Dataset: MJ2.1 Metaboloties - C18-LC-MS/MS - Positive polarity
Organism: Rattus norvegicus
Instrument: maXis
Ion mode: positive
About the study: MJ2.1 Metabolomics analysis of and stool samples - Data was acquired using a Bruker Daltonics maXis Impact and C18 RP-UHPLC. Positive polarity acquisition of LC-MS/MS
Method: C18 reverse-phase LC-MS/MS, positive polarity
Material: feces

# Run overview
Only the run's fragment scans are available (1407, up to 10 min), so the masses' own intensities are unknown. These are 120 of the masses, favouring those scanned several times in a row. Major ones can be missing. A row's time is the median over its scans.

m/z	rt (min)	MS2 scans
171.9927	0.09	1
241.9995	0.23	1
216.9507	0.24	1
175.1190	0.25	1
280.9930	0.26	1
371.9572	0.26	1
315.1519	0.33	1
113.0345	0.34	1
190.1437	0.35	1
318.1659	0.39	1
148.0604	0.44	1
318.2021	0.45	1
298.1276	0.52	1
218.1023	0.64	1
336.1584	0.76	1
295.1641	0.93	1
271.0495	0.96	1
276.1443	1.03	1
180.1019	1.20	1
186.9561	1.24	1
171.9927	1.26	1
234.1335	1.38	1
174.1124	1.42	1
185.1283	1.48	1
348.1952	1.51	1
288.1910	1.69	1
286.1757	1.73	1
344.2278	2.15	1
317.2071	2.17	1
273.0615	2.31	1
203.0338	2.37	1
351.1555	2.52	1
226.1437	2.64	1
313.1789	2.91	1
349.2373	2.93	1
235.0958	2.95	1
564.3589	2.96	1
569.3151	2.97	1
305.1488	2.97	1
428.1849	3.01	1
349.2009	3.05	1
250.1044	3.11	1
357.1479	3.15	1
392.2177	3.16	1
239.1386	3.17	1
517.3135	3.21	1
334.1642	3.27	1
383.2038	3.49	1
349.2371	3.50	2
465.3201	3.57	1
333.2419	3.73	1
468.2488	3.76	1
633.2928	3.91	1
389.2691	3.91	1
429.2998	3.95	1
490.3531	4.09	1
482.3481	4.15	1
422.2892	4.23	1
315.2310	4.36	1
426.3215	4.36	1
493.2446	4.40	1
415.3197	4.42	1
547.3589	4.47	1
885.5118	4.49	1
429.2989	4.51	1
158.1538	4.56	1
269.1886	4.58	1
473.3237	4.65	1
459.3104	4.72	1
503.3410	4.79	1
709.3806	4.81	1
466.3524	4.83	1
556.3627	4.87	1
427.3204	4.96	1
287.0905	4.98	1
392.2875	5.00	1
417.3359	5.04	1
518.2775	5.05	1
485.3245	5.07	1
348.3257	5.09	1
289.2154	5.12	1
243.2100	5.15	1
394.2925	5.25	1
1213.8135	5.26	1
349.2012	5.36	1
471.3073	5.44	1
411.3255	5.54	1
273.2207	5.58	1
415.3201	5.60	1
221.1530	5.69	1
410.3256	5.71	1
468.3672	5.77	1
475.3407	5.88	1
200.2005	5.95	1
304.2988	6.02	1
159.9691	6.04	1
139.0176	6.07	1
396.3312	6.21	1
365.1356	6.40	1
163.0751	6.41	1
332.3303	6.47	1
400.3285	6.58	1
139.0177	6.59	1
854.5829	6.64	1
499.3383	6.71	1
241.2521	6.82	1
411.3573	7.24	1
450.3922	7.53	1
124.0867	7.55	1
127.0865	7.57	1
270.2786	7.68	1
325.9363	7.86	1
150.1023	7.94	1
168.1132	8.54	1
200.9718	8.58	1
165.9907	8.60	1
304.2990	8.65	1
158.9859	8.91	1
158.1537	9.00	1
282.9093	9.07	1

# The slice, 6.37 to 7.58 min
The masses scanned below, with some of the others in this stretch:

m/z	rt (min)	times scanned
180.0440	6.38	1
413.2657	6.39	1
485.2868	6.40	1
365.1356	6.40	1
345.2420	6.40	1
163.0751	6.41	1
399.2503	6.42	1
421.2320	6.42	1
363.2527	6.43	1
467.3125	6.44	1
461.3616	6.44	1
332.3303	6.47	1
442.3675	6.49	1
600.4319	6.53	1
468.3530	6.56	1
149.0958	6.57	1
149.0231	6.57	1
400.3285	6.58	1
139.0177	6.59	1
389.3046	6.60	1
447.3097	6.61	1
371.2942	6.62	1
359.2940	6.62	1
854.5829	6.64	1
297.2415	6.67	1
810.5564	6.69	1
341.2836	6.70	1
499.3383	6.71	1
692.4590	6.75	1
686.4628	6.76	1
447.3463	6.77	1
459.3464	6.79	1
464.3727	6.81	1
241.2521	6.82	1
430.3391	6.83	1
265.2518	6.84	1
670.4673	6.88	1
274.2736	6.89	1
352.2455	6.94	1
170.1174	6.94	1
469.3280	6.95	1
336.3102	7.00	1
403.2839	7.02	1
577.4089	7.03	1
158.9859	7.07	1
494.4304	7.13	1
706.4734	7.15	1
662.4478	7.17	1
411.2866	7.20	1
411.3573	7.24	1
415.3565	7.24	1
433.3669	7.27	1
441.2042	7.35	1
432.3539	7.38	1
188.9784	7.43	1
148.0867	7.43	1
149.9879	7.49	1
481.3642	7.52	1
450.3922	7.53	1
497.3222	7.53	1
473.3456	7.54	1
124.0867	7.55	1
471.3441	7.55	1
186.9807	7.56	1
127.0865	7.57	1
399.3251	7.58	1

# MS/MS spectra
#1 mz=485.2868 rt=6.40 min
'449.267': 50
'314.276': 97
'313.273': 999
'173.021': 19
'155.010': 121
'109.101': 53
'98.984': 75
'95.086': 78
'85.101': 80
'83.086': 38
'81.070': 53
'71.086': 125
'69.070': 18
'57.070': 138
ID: Level 3: C22H45O9P | [M+H]+ | LPG 16:0 or isomer. Compound class: lysophosphatidylglycerol.
Fragment ions: 449.267 = C22H42O7P+ (loss of 2 H2O); 313.273 = C19H37O3+; 173.021 = C3H10O6P+; 155.010 = C3H8O5P+; 109.101 = C8H13+

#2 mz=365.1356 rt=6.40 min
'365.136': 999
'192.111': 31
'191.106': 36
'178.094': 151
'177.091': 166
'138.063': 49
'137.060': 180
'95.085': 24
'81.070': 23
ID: Ion C20H22NaO5+, likely [M+Na]+ of C20H22O5; structure open. Confidence 0.94.
Fragment ions: 365.136 = C20H22NaO5+ precursor; 191.106 = C12H15O2+; 177.091 = C11H13O2+; 137.060 = C8H9O2+; 95.085 = C7H11+; 81.070 = C6H9+

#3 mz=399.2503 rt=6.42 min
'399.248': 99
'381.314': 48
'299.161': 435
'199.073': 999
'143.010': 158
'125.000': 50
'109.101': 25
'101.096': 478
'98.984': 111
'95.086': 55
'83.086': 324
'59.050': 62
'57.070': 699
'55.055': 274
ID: [M+H]+ of C18H39O7P: Tri(butoxyethyl)phosphate, CCCCOCCOP(=O)(OCCOCCCC)OCCOCCCC. Confidence 0.97. Likely class: Organic phosphoric acids and derivatives.
Candidates for C18H39O7P [M+H]+, with the chance of each: Tri(butoxyethyl)phosphate, CCCCOCCOP(=O)(OCCOCCCC)OCCOCCCC 0.97; none of these 0.03
Fragment ions: 399.248 = C18H40O7P+ precursor; 299.161 = C12H28O6P+ from *OP(=O)(OCCOCCCC)OCCOCCCC; 199.073 = C6H16O5P+; 143.010 = C2H8O5P+; 125.000 = C2H6O4P+; 101.096 = C6H13O+ from *CCOCCCC; 98.984 = H4O4P+; 95.086 = C7H11+; 83.086 = C6H11+; 59.050 = C3H7O+; 57.070 = C4H9+ from *CCCC; 55.055 = C4H7+

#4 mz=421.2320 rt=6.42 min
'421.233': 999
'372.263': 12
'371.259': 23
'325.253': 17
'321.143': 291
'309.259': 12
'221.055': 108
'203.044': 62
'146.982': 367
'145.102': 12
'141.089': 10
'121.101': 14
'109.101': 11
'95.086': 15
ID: Appears at about the same time as scan 3, and together they fit one molecule, C18H39O7P, as [M+H]+ there and [M+Na]+ here. That would make the ion C18H39NaO7P+.
Candidates for C18H39O7P [M+Na]+, with the chance of each: Tri(butoxyethyl)phosphate, CCCCOCCOP(=O)(OCCOCCCC)OCCOCCCC 0.17; none of these 0.83
Fragment ions: 421.233 = C18H39NaO7P+ precursor; 321.143 = C12H27NaO6P+; 221.055 = C6H15NaO5P+; 203.044 = C6H13NaO4P+; 146.982 = C2H5NaO4P+; 95.086 = C7H11+

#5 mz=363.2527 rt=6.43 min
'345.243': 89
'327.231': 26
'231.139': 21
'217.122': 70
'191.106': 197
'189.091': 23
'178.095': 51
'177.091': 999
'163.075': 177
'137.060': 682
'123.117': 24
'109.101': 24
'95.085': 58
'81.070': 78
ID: Ion formula C22H35O4+; adduct and structure open. Confidence 1.00.
Fragment ions: 345.243 = C22H33O3+ (loss of H2O); 217.122 = C14H17O2+; 191.106 = C12H15O2+; 177.091 = C11H13O2+; 163.075 = C10H11O2+; 137.060 = C8H9O2+; 95.085 = C7H11+; 81.070 = C6H9+

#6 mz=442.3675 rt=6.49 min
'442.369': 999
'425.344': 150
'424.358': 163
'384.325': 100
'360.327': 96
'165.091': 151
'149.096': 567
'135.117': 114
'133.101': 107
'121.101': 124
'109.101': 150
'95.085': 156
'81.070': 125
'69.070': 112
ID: Ion formula probably C29H48NO2+. Confidence 0.78.
Candidates for C29H47NO2 [M+H]+, with the chance of each: CC1CCC2(C)CCC3(C)C(=CC(=O)C4C5(C)CCC(O)C(C)(N)C5CCC43C)C2C1C 0.12; none of these 0.88
Fragment ions: 442.369 = C29H48NO2+ precursor; 424.358 = C29H46NO+ (loss of H2O); 384.325 = C26H42NO+ (loss of C3H6O); 360.327 = C24H42NO+ (loss of C5H6O); 165.091 = C10H13O2+; 149.096 = C10H13O+; 135.117 = C10H15+; 133.101 = C10H13+; 121.101 = C9H13+; 109.101 = C8H13+; 95.085 = C7H11+; 81.070 = C6H9+; 69.070 = C5H9+

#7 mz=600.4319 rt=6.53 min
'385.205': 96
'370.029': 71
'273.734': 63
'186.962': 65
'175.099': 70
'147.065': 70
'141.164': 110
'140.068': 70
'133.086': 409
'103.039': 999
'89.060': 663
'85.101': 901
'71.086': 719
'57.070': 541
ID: Ion C29H62NO11+, likely [M+NH4]+ of C29H58O11; structure open. Confidence 0.96.
Candidates for C29H58O11 [M+NH4]+, with the chance of each: CCCCCCCCCCCOCCOCCOCCOCCOCCOCCOCCOCCOCC(=O)O (in silico) 0.19; none of these 0.81
Fragment ions: 385.205 = C16H33O10+; 147.065 = C6H11O4+; 141.164 = C10H21+; 133.086 = C6H13O3+; 103.039 = C4H7O3+; 89.060 = C4H9O2+; 85.101 = C6H13+; 71.086 = C5H11+; 57.070 = C4H9+

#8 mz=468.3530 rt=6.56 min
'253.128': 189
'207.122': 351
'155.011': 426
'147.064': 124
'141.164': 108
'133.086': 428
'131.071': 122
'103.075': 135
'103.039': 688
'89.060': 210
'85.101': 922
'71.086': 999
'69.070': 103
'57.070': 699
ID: Ion C23H50NO8+, likely [M+NH4]+ of C23H46O8; structure open. Confidence 0.94. Likely class: Carboxylic acids and derivatives.
Candidates for C23H46O8 [M+NH4]+, with the chance of each: CCCCCCCCCCOCC(C)OCCOCCOCCOCCOCC(=O)O (in silico) 0.15; none of these 0.85
Fragment ions: 253.128 = C10H21O7+; 207.122 = C9H19O5+; 141.164 = C10H21+; 133.086 = C6H13O3+; 131.071 = C6H11O3+; 103.075 = C5H11O2+; 103.039 = C4H7O3+; 89.060 = C4H9O2+; 85.101 = C6H13+; 71.086 = C5H11+; 69.070 = C5H9+; 57.070 = C4H9+

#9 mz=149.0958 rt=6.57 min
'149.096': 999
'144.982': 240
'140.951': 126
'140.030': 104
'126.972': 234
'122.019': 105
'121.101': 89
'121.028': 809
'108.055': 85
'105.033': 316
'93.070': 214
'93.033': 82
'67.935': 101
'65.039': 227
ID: Ion formula C10H13O+; adduct and structure open.

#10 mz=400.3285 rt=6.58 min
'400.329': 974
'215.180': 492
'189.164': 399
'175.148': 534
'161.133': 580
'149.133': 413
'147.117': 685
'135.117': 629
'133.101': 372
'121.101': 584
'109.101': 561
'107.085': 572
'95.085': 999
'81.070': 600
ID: Ion formula probably C27H43O2+. What was isolated is the M+1 isotope of that ion. Confidence 0.78.

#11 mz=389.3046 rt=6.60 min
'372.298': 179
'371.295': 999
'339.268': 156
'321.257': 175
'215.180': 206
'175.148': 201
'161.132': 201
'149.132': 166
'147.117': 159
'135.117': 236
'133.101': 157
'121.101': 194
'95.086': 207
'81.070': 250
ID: Ion formula C25H41O3+; adduct and structure open. Confidence 1.00. Likely class: Steroids and steroid derivatives.
Fragment ions: 371.295 = C25H39O2+ (loss of H2O); 339.268 = C24H35O+; 321.257 = C24H33+; 215.180 = C16H23+; 175.148 = C13H19+; 161.132 = C12H17+; 149.132 = C11H17+; 147.117 = C11H15+; 135.117 = C10H15+; 133.101 = C10H13+; 121.101 = C9H13+; 95.086 = C7H11+; 81.070 = C6H9+

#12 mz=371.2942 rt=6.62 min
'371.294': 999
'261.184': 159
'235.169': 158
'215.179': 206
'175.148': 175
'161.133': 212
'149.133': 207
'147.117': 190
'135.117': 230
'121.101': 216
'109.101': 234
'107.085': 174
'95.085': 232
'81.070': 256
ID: Ion formula C25H39O2+; adduct and structure open. Confidence 1.00. Likely class: Steroids and steroid derivatives.
Fragment ions: 371.294 = C25H39O2+ precursor; 261.184 = C17H25O2+; 235.169 = C15H23O2+; 215.179 = C16H23+; 175.148 = C13H19+; 161.133 = C12H17+; 149.133 = C11H17+; 147.117 = C11H15+; 135.117 = C10H15+; 121.101 = C9H13+; 109.101 = C8H13+; 107.085 = C8H11+; 95.085 = C7H11+; 81.070 = C6H9+

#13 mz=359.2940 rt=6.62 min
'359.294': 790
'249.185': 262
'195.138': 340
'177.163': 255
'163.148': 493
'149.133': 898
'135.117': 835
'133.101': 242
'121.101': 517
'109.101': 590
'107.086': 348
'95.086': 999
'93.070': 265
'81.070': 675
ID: C24H40O3, seen as [M+H-H2O]+. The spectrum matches Lithocholic acid, CC(CCC(=O)O)C1CCC2C3CCC4CC(O)CCC4(C)C3CCC12C (MSI level 2).
Fragment ions: 359.294 = C24H39O2+ precursor; 249.185 = C16H25O2+; 195.138 = C12H19O2+; 177.163 = C13H21+; 163.148 = C12H19+; 149.133 = C11H17+; 135.117 = C10H15+; 133.101 = C10H13+; 121.101 = C9H13+; 109.101 = C8H13+; 107.086 = C8H11+; 95.086 = C7H11+; 93.070 = C7H9+; 81.070 = C6H9+

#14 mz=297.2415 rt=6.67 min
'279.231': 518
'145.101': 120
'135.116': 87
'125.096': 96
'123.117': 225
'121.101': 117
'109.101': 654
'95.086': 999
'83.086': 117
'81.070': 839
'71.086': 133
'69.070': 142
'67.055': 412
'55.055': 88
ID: Ion formula C18H33O3+; adduct and structure open. Confidence 1.00.
Fragment ions: 279.231 = C18H31O2+ (loss of H2O); 145.101 = C11H13+; 135.116 = C10H15+; 125.096 = C8H13O+; 123.117 = C9H15+; 121.101 = C9H13+; 109.101 = C8H13+; 95.086 = C7H11+; 83.086 = C6H11+; 81.070 = C6H9+; 71.086 = C5H11+; 69.070 = C5H9+; 67.055 = C5H7+; 55.055 = C4H7+

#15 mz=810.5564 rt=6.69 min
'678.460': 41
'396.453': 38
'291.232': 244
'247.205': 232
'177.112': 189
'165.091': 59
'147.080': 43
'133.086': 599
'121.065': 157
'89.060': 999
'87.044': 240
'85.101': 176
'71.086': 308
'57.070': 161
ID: Ion C41H80NO14+, likely [M+NH4]+ of C41H76O14; structure open. Confidence 0.94. Likely class: Phenol ethers.
Candidates for C41H76O14 [M+NH4]+, with the chance of each: CCCCCCCCCc1ccc(OCCOCCOCCOCCOCCOCCOCCOCCOCCOCCOCCOCCOCCO)cc1 0.46; CCCCCCC(C)(C)c1ccc(OCCOCCOCCOCCOCCOCCOCCOCCOCCOCCOCCOCCOCCO)cc1 0.07; CCC(C)CCC(CC)c1ccc(OCCOCCOCCOCCOCCOCCOCCOCCOCCOCCOCCOCCOCCO)cc1 0.05; CCCCCC(C)(CC)c1ccc(OCCOCCOCCOCCOCCOCCOCCOCCOCCOCCOCCOCCOCCO)cc1 0.04; none of these 0.38
Fragment ions: 678.460 = C38H64NO9+; 291.232 = C19H31O2+; 247.205 = C17H27O+; 177.112 = C8H17O4+; 165.091 = C10H13O2+; 147.080 = C10H11O+; 133.086 = C6H13O3+; 121.065 = C8H9O+; 89.060 = C4H9O2+; 87.044 = C4H7O2+; 85.101 = C6H13+; 71.086 = C5H11+; 57.070 = C4H9+

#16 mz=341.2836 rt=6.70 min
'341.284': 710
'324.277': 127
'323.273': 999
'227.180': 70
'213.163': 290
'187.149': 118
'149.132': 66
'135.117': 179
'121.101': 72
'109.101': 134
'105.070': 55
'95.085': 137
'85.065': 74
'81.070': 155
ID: Elutes with scan 13, and together they fit one molecule, C24H40O3, as [M+H-H2O]+ there and [M+H-2H2O]+ here. So this ion is probably C24H37O+.
Fragment ions: 341.284 = C24H37O+ precursor; 323.273 = C24H35+ (loss of H2O); 227.180 = C17H23+; 213.163 = C16H21+; 187.149 = C14H19+; 149.132 = C11H17+; 135.117 = C10H15+; 121.101 = C9H13+; 109.101 = C8H13+; 105.070 = C8H9+; 95.085 = C7H11+; 85.065 = C5H9O+; 81.070 = C6H9+

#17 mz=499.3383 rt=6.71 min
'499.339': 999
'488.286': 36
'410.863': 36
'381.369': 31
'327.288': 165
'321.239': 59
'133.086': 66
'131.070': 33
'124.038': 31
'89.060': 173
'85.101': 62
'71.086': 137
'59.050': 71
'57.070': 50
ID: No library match. Formula candidates: C26H47N2O7+, score 0.11. Fragments with one fitting formula: 133.086 C6H13O3+, 89.060 C4H9O2+, 85.101 C6H13+, 71.086 C5H11+, 59.050 C3H7O+, 57.070 C4H9+.

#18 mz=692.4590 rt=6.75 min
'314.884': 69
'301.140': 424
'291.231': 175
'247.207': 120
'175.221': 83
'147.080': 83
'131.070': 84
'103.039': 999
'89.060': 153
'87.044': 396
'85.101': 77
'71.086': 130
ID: [M+NH4]+ of C35H62O12; a weak lead is CCCCCCCCCc1ccc(OCCOCCOCCOCCOCCOCCOCCOCCOCCOCC(=O)O)cc1 or something close to it. Confidence 0.52.
Candidates for C35H62O12 [M+NH4]+, with the chance of each: CCCCCCCCCc1ccc(OCCOCCOCCOCCOCCOCCOCCOCCOCCOCC(=O)O)cc1 0.42; CCC(C)CCC(CC)c1ccc(OCCOCCOCCOCCOCCOCCOCCOCCOCCOCC(=O)O)cc1 0.06; none of these 0.52
Fragment ions: 291.231 = C19H31O2+; 247.207 = C17H27O+; 147.080 = C10H11O+; 131.070 = C6H11O3+; 103.039 = C4H7O3+; 89.060 = C4H9O2+; 87.044 = C4H7O2+; 85.101 = C6H13+; 71.086 = C5H11+

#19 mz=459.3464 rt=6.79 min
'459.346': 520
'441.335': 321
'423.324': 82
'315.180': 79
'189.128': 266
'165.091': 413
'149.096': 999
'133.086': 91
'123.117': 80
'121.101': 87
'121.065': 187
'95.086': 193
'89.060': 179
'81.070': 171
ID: Ion formula probably C29H47O4+. A better scan would help confirm this. Confidence 0.88.
Fragment ions: 459.346 = C29H47O4+ precursor; 441.335 = C29H45O3+ (loss of H2O); 423.324 = C29H43O2+ (loss of 2 H2O); 189.128 = C13H17O+; 165.091 = C10H13O2+; 149.096 = C10H13O+; 123.117 = C9H15+; 121.101 = C9H13+; 121.065 = C8H9O+; 95.086 = C7H11+; 81.070 = C6H9+

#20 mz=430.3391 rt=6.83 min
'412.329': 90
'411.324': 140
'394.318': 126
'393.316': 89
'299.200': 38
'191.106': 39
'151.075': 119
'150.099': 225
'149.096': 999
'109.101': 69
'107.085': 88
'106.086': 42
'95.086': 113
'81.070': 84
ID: Ion formula probably C28H45O3+. What was isolated is the M+1 isotope of that ion. Confidence 0.90.

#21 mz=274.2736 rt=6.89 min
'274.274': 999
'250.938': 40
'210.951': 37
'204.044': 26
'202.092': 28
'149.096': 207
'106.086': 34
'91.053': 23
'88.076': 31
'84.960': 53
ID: Ion formula C16H36NO2+; adduct and structure open.

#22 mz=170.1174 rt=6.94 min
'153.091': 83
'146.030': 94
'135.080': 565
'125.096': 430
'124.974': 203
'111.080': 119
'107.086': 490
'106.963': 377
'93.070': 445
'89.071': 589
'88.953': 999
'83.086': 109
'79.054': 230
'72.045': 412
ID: Ion formula C9H16NO2+; adduct and structure open. Confidence 0.99.
Fragment ions: 153.091 = C9H13O2+ (loss of NH3); 135.080 = C9H11O+ (loss of H2O + NH3); 125.096 = C8H13O+ (loss of CH3NO); 111.080 = C7H11O+ (loss of C2H5NO); 107.086 = C8H11+ (loss of CH5NO2); 93.070 = C7H9+ (loss of C2H7NO2); 83.086 = C6H11+ (loss of C3H5NO2); 79.054 = C6H7+ (loss of C3H9NO2); 72.045 = C3H6NO+ (loss of C6H10O)

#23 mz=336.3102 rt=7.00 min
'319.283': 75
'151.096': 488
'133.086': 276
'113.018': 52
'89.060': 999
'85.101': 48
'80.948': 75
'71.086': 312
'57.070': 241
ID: [M+NH4]+ of C18H38O4; a weak lead is Triethylene Glycol Monododecyl Ether, CCCCCCCCCCCCOCCOCCOCCO or something close to it. Confidence 0.62. Likely class: Organooxygen compounds.
Fragment ions: 319.283 = C18H39O4+ (loss of NH3); 151.096 = C6H15O4+; 85.101 = C6H13+; 71.086 = C5H11+; 57.070 = C4H9+

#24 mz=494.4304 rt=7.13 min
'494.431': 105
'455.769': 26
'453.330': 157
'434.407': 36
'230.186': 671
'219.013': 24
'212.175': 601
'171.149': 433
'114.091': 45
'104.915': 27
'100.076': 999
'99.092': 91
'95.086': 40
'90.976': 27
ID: Ion C29H56N3O3+, likely [M+H]+ of C29H55N3O3; structure open. Confidence 0.90.
Fragment ions: 494.431 = C29H56N3O3+ precursor; 230.186 = C11H24N3O2+; 212.175 = C11H22N3O+; 171.149 = C9H19N2O+; 114.091 = C6H12NO+; 100.076 = C5H10NO+; 99.092 = C5H11N2+

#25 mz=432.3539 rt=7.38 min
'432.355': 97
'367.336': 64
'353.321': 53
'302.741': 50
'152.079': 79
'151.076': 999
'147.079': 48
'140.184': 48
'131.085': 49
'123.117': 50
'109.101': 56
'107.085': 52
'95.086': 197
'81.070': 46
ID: Ion formula probably C28H47O3+. What was isolated is the M+1 isotope of that ion. Confidence 0.55.

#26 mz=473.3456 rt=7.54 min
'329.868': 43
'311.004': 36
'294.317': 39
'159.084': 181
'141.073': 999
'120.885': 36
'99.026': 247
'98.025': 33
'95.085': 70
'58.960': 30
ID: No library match. Formula candidates: C30H49O2S+, score 0.08. Fragments with one fitting formula: 95.085 C7H11+.

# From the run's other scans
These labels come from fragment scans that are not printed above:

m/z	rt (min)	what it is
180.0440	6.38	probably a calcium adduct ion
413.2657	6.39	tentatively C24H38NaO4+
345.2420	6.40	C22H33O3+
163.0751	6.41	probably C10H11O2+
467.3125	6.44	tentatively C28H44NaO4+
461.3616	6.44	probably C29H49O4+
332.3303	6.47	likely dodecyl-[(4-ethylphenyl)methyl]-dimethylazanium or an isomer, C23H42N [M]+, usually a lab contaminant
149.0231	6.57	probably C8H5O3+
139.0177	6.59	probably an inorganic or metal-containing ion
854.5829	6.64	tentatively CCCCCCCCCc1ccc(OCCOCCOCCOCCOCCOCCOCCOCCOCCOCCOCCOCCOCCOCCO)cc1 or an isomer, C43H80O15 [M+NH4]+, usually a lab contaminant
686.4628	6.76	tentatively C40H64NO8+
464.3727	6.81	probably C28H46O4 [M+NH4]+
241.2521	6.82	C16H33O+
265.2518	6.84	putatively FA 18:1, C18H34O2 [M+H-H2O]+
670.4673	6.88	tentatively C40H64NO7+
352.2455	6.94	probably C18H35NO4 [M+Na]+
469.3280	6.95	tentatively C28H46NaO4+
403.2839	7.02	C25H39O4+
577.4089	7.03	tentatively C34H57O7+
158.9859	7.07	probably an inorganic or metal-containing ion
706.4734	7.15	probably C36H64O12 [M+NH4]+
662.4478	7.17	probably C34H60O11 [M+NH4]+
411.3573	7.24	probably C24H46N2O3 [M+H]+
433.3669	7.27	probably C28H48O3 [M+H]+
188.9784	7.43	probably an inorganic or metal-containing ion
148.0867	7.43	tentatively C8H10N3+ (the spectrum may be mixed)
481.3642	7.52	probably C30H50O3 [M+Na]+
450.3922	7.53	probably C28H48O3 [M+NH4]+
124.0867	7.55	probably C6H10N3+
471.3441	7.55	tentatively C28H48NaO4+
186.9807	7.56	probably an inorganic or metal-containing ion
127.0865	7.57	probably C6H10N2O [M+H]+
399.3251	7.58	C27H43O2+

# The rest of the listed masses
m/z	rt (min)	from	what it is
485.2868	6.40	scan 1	tentatively LPG 16:0 or an isomer, C22H45O9P [M+H]+
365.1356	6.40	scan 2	probably C20H22O5 [M+Na]+
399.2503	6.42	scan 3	Tri(butoxyethyl)phosphate, C18H39O7P [M+H]+, usually a lab contaminant
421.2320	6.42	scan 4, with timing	probably [M+Na]+ of the molecule that gives 399.2503 (Tri(butoxyethyl)phosphate), usually a lab contaminant
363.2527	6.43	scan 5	C22H35O4+
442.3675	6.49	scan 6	tentatively C29H48NO2+
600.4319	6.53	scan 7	probably C29H58O11 [M+NH4]+
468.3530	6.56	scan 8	probably C23H46O8 [M+NH4]+
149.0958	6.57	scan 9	probably C10H13O+
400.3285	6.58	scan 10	perhaps an isotope peak of C27H43O2+
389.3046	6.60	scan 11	C25H41O3+
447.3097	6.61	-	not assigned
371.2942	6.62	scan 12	C25H39O2+
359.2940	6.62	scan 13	putatively Lithocholic acid, C24H40O3 [M+H-H2O]+
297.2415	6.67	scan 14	C18H33O3+
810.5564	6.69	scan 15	probably C41H76O14 [M+NH4]+
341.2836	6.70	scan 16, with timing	probably [M+H-2H2O]+ of the molecule that gives 359.2940 (putatively Lithocholic acid)
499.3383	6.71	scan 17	not assigned
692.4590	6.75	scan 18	tentatively CCCCCCCCCc1ccc(OCCOCCOCCOCCOCCOCCOCCOCCOCCOCC(=O)O)cc1 or an isomer, C35H62O12 [M+NH4]+, usually a lab contaminant
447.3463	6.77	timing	probably [M+H]+ of the molecule that gives 464.3727 (C28H46O4)
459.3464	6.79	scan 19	tentatively C29H47O4+
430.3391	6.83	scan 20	perhaps an isotope peak of C28H45O3+
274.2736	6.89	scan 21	probably C16H36NO2+
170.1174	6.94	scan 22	C9H16NO2+
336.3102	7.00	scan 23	tentatively Triethylene Glycol Monododecyl Ether or an isomer, C18H38O4 [M+NH4]+, usually a lab contaminant
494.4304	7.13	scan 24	probably C29H55N3O3 [M+H]+
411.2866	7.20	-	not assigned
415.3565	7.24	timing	probably [M+H-H2O]+ of the molecule that gives 433.3669 (C28H48O3)
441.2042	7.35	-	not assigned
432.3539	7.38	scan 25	perhaps an isotope peak of C28H47O3+
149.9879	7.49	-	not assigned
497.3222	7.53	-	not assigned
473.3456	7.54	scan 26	not assigned

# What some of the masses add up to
- At 6.42 min, 2 masses probably come from one molecule, Tri(butoxyethyl)phosphate (C18H39O7P), usually a lab contaminant: 399.2503 [M+H]+ and 421.2320 [M+Na]+.
- At 6.62 min, 2 masses probably come from one molecule, putatively Lithocholic acid (C24H40O3): 359.2940 [M+H-H2O]+ and 341.2836 [M+H-2H2O]+.
- At 6.81 min, 2 masses probably come from one molecule, C28H46O4: 464.3727 [M+NH4]+ and 447.3463 [M+H]+.
- At 7.27 min, 2 masses probably come from one molecule, C28H48O3: 433.3669 [M+H]+ and 415.3565 [M+H-H2O]+.